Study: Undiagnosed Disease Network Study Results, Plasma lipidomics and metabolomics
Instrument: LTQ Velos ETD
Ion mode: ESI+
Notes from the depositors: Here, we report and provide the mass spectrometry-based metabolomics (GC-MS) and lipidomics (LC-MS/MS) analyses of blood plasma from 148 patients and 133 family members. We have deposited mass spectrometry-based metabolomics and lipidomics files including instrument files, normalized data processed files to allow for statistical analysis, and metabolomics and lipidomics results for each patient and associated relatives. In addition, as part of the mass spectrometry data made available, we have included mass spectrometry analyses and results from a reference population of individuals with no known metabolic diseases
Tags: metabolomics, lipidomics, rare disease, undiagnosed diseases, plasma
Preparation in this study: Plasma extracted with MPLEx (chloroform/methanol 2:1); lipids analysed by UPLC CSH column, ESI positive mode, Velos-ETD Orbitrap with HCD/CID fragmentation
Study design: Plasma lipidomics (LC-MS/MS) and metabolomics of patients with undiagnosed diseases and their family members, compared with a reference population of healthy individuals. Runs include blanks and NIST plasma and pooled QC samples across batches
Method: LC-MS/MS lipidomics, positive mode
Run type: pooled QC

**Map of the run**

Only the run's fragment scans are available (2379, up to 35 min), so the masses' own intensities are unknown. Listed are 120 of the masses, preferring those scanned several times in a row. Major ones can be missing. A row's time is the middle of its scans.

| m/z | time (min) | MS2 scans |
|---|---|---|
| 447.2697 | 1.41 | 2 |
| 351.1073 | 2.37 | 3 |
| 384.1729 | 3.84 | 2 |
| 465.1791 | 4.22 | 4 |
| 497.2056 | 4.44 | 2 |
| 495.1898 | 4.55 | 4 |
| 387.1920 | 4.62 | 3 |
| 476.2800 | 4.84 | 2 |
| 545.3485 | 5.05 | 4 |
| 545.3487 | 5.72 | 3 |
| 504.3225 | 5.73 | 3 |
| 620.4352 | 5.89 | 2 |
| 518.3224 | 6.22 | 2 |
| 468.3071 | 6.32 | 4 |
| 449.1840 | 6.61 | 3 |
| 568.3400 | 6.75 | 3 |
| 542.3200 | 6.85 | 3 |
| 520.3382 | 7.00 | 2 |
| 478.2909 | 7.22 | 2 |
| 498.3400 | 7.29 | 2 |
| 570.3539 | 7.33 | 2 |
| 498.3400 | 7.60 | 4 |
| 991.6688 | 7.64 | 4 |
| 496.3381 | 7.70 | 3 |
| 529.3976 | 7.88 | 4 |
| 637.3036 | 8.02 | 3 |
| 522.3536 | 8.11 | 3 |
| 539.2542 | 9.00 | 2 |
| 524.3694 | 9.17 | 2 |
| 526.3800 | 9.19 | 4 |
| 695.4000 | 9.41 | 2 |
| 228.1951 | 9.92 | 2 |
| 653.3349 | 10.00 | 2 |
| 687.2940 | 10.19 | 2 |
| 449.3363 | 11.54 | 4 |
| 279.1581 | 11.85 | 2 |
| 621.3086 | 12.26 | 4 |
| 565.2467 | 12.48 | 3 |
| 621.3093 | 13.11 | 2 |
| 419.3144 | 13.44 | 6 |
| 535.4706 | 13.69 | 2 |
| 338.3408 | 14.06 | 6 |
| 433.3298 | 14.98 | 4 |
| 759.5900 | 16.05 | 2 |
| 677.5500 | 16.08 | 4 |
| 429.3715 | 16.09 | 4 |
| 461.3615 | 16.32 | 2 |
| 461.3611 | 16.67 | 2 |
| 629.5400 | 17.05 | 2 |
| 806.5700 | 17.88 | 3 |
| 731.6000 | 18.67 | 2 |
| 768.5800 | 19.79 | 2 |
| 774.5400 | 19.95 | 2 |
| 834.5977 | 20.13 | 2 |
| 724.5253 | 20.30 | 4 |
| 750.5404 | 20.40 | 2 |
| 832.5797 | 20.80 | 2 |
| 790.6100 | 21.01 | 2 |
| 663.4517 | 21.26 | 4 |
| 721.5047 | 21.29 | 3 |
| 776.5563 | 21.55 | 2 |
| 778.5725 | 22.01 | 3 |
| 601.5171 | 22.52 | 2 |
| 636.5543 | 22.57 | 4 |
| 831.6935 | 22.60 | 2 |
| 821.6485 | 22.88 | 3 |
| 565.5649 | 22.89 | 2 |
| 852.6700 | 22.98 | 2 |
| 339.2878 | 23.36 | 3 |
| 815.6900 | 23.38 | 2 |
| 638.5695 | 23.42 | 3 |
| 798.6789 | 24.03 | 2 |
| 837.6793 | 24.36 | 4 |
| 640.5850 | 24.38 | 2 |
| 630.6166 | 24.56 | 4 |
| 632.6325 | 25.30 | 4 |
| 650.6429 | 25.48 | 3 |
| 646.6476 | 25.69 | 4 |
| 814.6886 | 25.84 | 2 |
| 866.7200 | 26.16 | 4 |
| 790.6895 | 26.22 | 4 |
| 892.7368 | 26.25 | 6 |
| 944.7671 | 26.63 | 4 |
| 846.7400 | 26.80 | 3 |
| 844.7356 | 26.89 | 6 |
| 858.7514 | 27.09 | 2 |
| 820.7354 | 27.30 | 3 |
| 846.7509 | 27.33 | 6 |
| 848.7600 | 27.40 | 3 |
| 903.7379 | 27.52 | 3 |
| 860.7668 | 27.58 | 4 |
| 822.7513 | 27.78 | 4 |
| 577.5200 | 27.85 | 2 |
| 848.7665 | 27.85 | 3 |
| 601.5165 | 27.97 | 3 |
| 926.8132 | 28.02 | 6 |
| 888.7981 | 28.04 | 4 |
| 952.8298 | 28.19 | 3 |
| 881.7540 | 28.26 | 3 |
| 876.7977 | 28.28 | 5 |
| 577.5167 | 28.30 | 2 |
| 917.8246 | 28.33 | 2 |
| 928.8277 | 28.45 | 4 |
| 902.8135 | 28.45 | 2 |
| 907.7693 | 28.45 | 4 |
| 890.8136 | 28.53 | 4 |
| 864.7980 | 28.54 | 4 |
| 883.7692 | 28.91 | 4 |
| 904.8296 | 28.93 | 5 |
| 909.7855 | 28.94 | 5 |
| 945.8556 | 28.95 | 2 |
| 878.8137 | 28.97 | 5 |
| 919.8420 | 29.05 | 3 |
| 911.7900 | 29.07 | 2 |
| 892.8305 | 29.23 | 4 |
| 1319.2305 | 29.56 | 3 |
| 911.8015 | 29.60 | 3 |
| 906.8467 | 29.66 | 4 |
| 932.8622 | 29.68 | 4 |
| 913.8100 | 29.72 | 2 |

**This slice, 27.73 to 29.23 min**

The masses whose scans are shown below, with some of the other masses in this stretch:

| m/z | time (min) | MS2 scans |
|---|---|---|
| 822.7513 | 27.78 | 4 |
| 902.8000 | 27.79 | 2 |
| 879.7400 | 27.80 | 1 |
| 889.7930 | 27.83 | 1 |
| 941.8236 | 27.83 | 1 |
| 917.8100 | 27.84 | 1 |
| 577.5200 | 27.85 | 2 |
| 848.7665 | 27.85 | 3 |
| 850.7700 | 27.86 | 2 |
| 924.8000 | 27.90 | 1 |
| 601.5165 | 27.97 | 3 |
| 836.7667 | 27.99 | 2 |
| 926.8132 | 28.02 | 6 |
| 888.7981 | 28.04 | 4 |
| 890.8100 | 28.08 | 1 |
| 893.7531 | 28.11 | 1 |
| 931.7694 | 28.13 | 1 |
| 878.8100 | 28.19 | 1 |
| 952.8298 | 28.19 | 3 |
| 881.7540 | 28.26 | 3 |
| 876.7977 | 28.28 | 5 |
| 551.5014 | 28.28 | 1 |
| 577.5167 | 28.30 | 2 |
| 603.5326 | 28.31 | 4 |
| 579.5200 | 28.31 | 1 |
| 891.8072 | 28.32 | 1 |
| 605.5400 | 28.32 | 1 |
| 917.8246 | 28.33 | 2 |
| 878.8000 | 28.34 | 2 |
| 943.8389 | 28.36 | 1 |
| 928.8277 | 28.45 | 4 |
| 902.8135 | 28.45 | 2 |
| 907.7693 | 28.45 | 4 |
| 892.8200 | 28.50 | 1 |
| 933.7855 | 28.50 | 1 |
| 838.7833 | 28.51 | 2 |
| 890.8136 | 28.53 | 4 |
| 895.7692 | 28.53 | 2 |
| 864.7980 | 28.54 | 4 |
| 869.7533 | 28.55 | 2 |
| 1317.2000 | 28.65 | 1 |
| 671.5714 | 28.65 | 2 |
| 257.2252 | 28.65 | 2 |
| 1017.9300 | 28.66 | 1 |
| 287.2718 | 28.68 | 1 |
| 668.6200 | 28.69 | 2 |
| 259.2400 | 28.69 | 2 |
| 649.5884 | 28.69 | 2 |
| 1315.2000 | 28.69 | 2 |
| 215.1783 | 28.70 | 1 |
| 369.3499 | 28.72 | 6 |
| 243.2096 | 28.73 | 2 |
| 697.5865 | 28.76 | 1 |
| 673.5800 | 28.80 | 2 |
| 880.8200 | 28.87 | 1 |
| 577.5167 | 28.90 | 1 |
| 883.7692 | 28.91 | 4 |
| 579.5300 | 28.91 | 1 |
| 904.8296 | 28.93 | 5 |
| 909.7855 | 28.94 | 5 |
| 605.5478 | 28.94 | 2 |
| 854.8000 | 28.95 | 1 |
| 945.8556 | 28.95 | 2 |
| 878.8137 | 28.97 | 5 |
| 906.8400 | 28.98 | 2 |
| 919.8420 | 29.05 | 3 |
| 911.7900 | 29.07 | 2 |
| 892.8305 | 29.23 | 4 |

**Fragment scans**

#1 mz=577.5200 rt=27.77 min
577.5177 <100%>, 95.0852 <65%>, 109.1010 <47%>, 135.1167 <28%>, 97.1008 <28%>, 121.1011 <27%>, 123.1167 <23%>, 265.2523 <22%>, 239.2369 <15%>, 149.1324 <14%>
Likely formula C37H70O5 ([M+H-H2O]+, ion C37H69O4+). Confidence 0.95. Class: Glycerolipids.

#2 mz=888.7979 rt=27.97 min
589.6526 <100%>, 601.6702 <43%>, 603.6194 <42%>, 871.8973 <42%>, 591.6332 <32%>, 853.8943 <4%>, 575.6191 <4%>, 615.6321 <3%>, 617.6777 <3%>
Best ion formula, uncertain: C56H106NO6+.

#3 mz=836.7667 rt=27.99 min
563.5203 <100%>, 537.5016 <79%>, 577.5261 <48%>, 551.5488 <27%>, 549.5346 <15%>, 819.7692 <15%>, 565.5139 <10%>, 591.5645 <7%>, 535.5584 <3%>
Best ion formula, uncertain: C52H102NO6+. This scan alone may not settle the call.

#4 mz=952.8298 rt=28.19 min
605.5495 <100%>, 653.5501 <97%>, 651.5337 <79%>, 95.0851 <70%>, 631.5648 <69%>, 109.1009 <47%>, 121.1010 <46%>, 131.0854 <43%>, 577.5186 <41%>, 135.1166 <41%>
The ion is C61H110NO6+. Confidence 1.00. Class: Glycerolipids.

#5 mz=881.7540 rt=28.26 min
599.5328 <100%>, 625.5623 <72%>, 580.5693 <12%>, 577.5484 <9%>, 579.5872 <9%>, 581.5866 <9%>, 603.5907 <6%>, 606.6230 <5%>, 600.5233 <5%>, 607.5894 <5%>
The ion is C55H102NaO6+. This scan alone may not settle the call.

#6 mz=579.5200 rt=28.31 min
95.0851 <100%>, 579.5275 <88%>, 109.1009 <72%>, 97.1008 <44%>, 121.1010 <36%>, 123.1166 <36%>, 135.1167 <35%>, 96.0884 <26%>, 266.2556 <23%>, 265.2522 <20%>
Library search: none. No confident formula. Small ions: 123.1166 C9H15+, 121.1010 C9H13+, 109.1009 C8H13+, 97.1008 C7H13+, 95.0851 C7H11+.

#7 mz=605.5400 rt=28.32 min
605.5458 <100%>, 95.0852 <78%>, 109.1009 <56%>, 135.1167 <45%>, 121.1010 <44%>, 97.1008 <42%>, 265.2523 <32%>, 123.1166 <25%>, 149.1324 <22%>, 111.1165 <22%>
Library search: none. Candidate ion formulas, none certain: C41H69N2O+ 0.10; C39H74O2P+ 0.09. Small ions: 135.1167 C10H15+, 121.1010 C9H13+, 109.1009 C8H13+, 97.1008 C7H13+, 95.0852 C7H11+.

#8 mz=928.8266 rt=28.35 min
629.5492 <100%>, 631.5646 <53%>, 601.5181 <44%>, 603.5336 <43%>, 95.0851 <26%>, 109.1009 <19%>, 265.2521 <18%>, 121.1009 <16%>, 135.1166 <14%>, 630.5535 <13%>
[M+NH4]+ of TG 56:4, C59H106O6 (rule-based lipid annotation). Sum composition; the individual chains are not resolved.

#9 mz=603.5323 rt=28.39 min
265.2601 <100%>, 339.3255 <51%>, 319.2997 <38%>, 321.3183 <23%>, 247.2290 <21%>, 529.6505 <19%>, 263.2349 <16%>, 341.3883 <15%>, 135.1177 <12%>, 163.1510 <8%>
Best ion formula, uncertain: C39H71O4+.

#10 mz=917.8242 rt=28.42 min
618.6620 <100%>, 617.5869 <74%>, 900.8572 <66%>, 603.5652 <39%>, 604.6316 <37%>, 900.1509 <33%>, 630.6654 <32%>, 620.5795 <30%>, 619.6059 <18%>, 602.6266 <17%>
The ion is C57H109N2O6+. Another ion of the same compound would help confirm this.

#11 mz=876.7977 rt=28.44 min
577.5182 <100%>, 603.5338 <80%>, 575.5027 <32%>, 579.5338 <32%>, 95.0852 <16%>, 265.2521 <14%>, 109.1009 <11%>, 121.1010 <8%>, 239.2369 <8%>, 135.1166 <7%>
Lipid: TG 52:2 (C55H102O6, [M+NH4]+). Sum composition; the individual chains are not resolved.

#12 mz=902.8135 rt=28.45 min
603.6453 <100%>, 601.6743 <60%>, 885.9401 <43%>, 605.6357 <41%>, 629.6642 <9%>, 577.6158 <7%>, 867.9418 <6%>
Best ion formula, uncertain: C57H108NO6+.

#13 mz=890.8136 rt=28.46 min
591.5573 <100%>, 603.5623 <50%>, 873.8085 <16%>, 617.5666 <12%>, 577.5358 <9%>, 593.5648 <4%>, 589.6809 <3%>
Best ion formula, uncertain: C56H108NO6+. This scan alone may not settle the call. Confidence 0.69.

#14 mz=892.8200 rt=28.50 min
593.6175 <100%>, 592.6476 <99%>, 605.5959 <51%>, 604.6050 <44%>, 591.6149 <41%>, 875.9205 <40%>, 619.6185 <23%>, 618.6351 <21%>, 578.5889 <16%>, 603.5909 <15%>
The ion is C56H108NO6+. The selected precursor is its M+2 isotope peak.

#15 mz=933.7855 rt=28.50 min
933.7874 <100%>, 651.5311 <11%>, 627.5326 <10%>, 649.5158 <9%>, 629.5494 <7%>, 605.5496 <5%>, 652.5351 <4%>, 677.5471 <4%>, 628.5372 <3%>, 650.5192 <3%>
Elutes with scan 8, and together they fit one molecule, C59H106O6, as [M+NH4]+ there and [M+Na]+ here. So this ion is probably C59H106NaO6+.

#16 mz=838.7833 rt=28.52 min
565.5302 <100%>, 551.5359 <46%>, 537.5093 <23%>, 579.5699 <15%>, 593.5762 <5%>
The ion is C52H104NO6+. This scan alone may not settle the call.

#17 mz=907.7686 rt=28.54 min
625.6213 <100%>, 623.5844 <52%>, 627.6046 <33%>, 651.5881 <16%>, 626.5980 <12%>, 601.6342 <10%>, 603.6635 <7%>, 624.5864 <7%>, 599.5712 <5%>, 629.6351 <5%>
The ion is C57H104NaO6+. This scan alone may not settle the call.

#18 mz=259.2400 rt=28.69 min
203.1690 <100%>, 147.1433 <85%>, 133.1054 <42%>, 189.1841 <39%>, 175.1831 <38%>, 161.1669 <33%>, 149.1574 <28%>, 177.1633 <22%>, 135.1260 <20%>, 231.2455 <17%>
The ion is C19H31+. This scan alone may not settle the call. Much of the strong signal is not assigned to this ion.

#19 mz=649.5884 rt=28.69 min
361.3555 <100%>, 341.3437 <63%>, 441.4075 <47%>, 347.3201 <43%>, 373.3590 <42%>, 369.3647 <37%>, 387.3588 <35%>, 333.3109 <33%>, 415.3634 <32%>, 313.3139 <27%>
Best ion formula, uncertain: C45H77O2+. This scan alone may not settle the call.

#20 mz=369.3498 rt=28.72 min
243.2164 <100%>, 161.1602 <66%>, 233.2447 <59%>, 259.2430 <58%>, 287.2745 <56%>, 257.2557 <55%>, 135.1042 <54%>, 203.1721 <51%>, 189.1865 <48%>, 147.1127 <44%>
Best ion formula, uncertain: C27H45+. This scan alone may not settle the call. Much of the strong signal is not assigned to this ion.

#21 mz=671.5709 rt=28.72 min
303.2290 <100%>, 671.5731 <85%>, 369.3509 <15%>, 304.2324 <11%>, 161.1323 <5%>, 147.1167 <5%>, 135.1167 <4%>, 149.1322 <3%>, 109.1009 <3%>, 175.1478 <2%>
A weak lead: CE 18:2, C45H76O2, [M+Na]+. Confidence 0.58.

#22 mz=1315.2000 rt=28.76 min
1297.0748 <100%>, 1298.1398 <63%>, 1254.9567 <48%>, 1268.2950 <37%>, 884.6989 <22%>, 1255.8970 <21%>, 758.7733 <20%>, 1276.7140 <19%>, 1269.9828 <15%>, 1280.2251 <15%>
The ion is C90H156NO4+. Another ion of the same compound would help confirm this. Much of the strong signal is not assigned to this ion.

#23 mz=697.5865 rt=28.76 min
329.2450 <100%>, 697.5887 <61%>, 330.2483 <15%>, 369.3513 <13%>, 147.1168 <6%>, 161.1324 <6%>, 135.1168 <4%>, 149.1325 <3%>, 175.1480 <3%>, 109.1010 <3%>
Likely formula C47H78O2 ([M+Na]+, ion C47H78NaO2+). Confidence 0.94. Class: Steroids and steroid derivatives.

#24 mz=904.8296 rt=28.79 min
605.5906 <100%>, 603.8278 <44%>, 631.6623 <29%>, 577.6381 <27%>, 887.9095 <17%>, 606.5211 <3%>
Best ion formula, uncertain: C57H110NO6+. This scan alone may not settle the call.

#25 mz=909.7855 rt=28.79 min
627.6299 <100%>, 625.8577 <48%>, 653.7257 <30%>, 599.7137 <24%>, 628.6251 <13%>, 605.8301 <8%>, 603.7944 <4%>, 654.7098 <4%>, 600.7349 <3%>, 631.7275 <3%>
The ion is C57H106NaO6+. This scan alone may not settle the call.

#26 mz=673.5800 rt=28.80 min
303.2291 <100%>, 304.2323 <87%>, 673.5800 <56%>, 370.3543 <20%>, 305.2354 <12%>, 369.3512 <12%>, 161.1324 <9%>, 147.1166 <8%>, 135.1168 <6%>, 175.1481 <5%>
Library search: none. No confident formula. Small ions: 161.1324 C12H17+, 147.1166 C11H15+, 135.1168 C10H15+.

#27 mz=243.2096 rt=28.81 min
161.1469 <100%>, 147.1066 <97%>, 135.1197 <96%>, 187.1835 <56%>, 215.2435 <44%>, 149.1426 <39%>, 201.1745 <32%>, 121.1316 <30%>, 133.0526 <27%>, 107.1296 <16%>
The ion is C18H27+. This scan alone may not settle the call. Much of the strong signal is not assigned to this ion.

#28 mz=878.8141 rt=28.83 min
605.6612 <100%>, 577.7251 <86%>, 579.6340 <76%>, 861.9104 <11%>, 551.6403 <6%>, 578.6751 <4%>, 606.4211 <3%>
The ion is C55H108NO6+. This scan alone may not settle the call.

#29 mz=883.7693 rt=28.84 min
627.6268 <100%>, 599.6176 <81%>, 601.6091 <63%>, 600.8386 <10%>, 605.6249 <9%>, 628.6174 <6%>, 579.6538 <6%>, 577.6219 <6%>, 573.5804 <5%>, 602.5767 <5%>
The ion is C55H104NaO6+. This scan alone may not settle the call.

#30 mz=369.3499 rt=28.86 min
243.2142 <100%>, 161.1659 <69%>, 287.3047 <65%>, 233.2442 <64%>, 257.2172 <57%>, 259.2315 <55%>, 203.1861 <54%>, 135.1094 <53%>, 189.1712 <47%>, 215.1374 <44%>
Best ion formula, uncertain: C27H45+. This scan alone may not settle the call. Much of the strong signal is not assigned to this ion.

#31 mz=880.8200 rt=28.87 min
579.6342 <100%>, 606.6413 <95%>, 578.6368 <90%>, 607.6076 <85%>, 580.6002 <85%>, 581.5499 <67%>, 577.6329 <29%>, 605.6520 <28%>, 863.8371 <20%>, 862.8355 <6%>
Best ion formula, uncertain: C55H108NO6+. The selected precursor is its M+2 isotope peak.

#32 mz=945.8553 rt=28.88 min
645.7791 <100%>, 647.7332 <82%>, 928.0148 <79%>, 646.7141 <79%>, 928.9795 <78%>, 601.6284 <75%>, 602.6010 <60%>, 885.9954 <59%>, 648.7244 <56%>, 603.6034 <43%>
Best ion formula, uncertain: C59H113N2O6+. Another ion of the same compound would help confirm this.

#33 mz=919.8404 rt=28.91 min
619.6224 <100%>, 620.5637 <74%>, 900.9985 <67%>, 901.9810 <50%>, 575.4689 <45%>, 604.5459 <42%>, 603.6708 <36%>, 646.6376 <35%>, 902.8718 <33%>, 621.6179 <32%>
Best ion formula, uncertain: C57H111N2O6+. Another ion of the same compound would help confirm this.

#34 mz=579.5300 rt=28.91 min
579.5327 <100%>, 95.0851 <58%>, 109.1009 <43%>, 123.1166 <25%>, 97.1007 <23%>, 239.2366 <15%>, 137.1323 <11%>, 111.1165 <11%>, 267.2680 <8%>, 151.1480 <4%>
Best ion formula, uncertain: C37H71O4+.

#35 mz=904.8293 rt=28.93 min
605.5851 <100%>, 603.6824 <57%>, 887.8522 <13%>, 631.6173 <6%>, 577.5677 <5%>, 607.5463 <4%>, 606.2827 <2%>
Likely formula C57H106O6 ([M+NH4]+, ion C57H110NO6+). Confidence 0.93. Class: Glycerolipids. This scan alone may not settle the call.

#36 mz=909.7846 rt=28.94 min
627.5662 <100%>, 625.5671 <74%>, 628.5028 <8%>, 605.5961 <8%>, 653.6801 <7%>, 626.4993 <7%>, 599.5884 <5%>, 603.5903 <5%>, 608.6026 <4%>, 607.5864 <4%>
Elutes with scan 35, and together they fit one molecule, C57H106O6, as [M+NH4]+ there and [M+Na]+ here. The ion is then C57H106NaO6+.

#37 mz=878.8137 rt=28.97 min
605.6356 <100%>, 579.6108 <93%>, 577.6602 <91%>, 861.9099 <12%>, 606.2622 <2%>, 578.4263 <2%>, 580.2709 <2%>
The ion is C55H108NO6+. This scan alone may not settle the call.

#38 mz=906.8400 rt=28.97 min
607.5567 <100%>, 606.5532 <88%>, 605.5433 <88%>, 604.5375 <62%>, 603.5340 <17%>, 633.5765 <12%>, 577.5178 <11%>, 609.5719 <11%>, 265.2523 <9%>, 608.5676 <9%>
Best ion formula, uncertain: C57H110NO6+. The selected precursor is its M+2 isotope peak.

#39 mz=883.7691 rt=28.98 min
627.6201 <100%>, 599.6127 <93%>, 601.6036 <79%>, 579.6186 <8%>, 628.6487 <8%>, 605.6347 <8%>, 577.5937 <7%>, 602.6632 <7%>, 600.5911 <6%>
The ion is C55H104NaO6+. This scan alone may not settle the call.

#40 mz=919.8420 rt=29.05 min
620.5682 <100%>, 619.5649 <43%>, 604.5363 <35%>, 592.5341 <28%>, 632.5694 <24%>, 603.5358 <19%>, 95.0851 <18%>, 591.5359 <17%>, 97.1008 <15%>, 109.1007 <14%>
Best ion formula, uncertain: C57H111N2O6+. Another ion of the same compound would help confirm this. Confidence 0.73.

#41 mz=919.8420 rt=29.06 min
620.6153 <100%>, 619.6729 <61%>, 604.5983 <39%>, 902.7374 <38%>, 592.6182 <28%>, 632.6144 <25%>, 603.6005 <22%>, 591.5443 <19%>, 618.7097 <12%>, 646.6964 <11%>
Best ion formula, uncertain: C57H111N2O6+. Another ion of the same compound would help confirm this.

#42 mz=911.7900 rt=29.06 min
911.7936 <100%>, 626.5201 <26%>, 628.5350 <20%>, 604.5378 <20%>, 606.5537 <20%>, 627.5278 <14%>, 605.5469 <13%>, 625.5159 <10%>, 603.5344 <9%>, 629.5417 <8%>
Best ion formula, uncertain: C57H106NaO6+. The selected precursor is its M+2 isotope peak.

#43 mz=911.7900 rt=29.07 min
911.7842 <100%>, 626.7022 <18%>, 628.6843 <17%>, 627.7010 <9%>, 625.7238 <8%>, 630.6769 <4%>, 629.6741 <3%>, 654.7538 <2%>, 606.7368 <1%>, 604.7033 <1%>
Best ion formula, uncertain: C57H106NaO6+. The selected precursor is its M+2 isotope peak.

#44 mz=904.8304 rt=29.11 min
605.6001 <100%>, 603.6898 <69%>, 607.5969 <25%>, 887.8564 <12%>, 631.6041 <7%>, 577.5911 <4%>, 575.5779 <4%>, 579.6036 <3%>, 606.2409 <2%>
Best ion formula, uncertain: C57H110NO6+.

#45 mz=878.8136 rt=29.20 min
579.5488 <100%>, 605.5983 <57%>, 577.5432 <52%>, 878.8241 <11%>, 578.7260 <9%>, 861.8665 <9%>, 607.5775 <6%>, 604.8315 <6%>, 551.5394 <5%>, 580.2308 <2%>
The ion is C55H108NO6+. This scan alone may not settle the call.

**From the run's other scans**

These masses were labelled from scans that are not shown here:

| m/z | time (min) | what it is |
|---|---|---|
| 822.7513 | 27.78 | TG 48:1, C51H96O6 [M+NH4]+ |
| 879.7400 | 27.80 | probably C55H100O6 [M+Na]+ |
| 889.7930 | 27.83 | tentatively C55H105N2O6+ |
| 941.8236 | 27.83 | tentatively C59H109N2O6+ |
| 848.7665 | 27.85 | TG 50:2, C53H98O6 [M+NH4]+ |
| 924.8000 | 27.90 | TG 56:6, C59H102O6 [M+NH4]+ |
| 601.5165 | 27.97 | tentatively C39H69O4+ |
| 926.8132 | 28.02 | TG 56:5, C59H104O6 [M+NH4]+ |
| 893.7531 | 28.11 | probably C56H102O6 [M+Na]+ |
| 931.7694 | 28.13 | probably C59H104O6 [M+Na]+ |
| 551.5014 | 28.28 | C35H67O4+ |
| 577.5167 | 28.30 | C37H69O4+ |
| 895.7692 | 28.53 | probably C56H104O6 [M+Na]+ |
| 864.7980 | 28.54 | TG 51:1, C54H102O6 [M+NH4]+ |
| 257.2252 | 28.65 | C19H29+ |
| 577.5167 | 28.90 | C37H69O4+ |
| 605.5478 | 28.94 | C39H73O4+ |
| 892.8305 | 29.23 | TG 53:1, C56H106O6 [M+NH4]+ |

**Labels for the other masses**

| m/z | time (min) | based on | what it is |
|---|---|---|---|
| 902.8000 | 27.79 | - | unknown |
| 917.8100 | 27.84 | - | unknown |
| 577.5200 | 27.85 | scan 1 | probably C37H70O5 [M+H-H2O]+ |
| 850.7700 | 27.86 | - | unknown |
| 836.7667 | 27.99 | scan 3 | tentatively C52H102NO6+ |
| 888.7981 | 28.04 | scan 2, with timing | probably [M+NH4]+ of the molecule that gives 893.7531 (C56H102O6) |
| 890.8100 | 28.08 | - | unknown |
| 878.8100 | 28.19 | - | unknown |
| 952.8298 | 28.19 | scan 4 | C61H110NO6+ |
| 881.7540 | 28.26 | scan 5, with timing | probably [M+Na]+ of the molecule that gives 876.7977 (TG 52:2) |
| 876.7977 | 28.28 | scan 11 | TG 52:2, C55H102O6 [M+NH4]+ |
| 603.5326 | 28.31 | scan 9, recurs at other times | tentatively C39H71O4+ (perhaps background, or a peak's tail) |
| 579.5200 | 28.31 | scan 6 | unknown |
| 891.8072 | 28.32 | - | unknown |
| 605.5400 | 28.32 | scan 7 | unknown |
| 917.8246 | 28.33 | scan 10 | probably C57H109N2O6+ |
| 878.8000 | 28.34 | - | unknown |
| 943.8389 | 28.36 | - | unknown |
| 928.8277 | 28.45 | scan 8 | TG 56:4, C59H106O6 [M+NH4]+ |
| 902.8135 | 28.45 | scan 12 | tentatively C57H108NO6+ |
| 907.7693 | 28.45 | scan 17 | probably C57H104NaO6+ |
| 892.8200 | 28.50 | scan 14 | perhaps an isotope peak of C56H108NO6+ |
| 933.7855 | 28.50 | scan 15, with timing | probably [M+Na]+ of the molecule that gives 928.8277 (TG 56:4) |
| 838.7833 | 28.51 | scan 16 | probably C52H104NO6+ |
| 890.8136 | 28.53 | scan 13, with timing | probably [M+NH4]+ of the molecule that gives 895.7692 (C56H104O6) |
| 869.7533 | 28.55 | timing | probably [M+Na]+ of the molecule that gives 864.7980 (TG 51:1) |
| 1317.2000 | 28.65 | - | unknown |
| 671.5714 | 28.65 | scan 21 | tentatively CE 18:2, C45H76O2 [M+Na]+ |
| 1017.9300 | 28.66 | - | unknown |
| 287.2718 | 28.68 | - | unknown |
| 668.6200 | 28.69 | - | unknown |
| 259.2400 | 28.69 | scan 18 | probably C19H31+ (the spectrum may be mixed) |
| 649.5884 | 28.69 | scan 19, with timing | probably [M+H]+ of the molecule that gives 671.5714 (tentatively CE 18:2) |
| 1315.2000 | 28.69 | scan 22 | probably C90H156NO4+ (the spectrum may be mixed) |
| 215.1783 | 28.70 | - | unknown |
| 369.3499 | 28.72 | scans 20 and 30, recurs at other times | tentatively C27H45+ (the spectrum may be mixed) (perhaps background, or a peak's tail) |
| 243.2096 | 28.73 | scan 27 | probably C18H27+ (the spectrum may be mixed) |
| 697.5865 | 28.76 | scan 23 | probably C47H78O2 [M+Na]+ |
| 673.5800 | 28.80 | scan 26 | unknown |
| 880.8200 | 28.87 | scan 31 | perhaps an isotope peak of C55H108NO6+ |
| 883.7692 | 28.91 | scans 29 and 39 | probably C55H104NaO6+ |
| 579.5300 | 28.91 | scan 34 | tentatively C37H71O4+ |
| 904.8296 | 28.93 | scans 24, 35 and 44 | probably C57H106O6 [M+NH4]+ |
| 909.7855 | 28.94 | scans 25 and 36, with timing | probably [M+Na]+ of the molecule that gives 904.8296 (C57H106O6) |
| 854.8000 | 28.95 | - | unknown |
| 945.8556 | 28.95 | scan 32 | tentatively C59H113N2O6+ |
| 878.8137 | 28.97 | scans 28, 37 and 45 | probably C55H108NO6+ |
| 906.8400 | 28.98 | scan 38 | perhaps an isotope peak of C57H110NO6+ |
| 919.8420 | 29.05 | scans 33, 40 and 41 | tentatively C57H111N2O6+ |
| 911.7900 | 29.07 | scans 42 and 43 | perhaps an isotope peak of C57H106NaO6+ |

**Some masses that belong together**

- At 28.11 min, 2 masses probably come from one molecule, C56H102O6: 893.7531 [M+Na]+ and 888.7981 [M+NH4]+.
- At 28.28 min, 2 masses probably come from one molecule, TG 52:2 (C55H102O6): 876.7977 [M+NH4]+ and 881.7540 [M+Na]+.
- At 28.45 min, 2 masses probably come from one molecule, TG 56:4 (C59H106O6): 928.8277 [M+NH4]+ and 933.7855 [M+Na]+.
- At 28.53 min, 2 masses probably come from one molecule, C56H104O6: 895.7692 [M+Na]+ and 890.8136 [M+NH4]+.
- At 28.54 min, 2 masses probably come from one molecule, TG 51:1 (C54H102O6): 864.7980 [M+NH4]+ and 869.7533 [M+Na]+.
- At 28.65 min, 2 masses probably come from one molecule, tentatively CE 18:2 (C45H76O2): 671.5714 [M+Na]+ and 649.5884 [M+H]+.
- At 28.93 min, 2 masses probably come from one molecule, C57H106O6: 904.8296 [M+NH4]+ and 909.7855 [M+Na]+.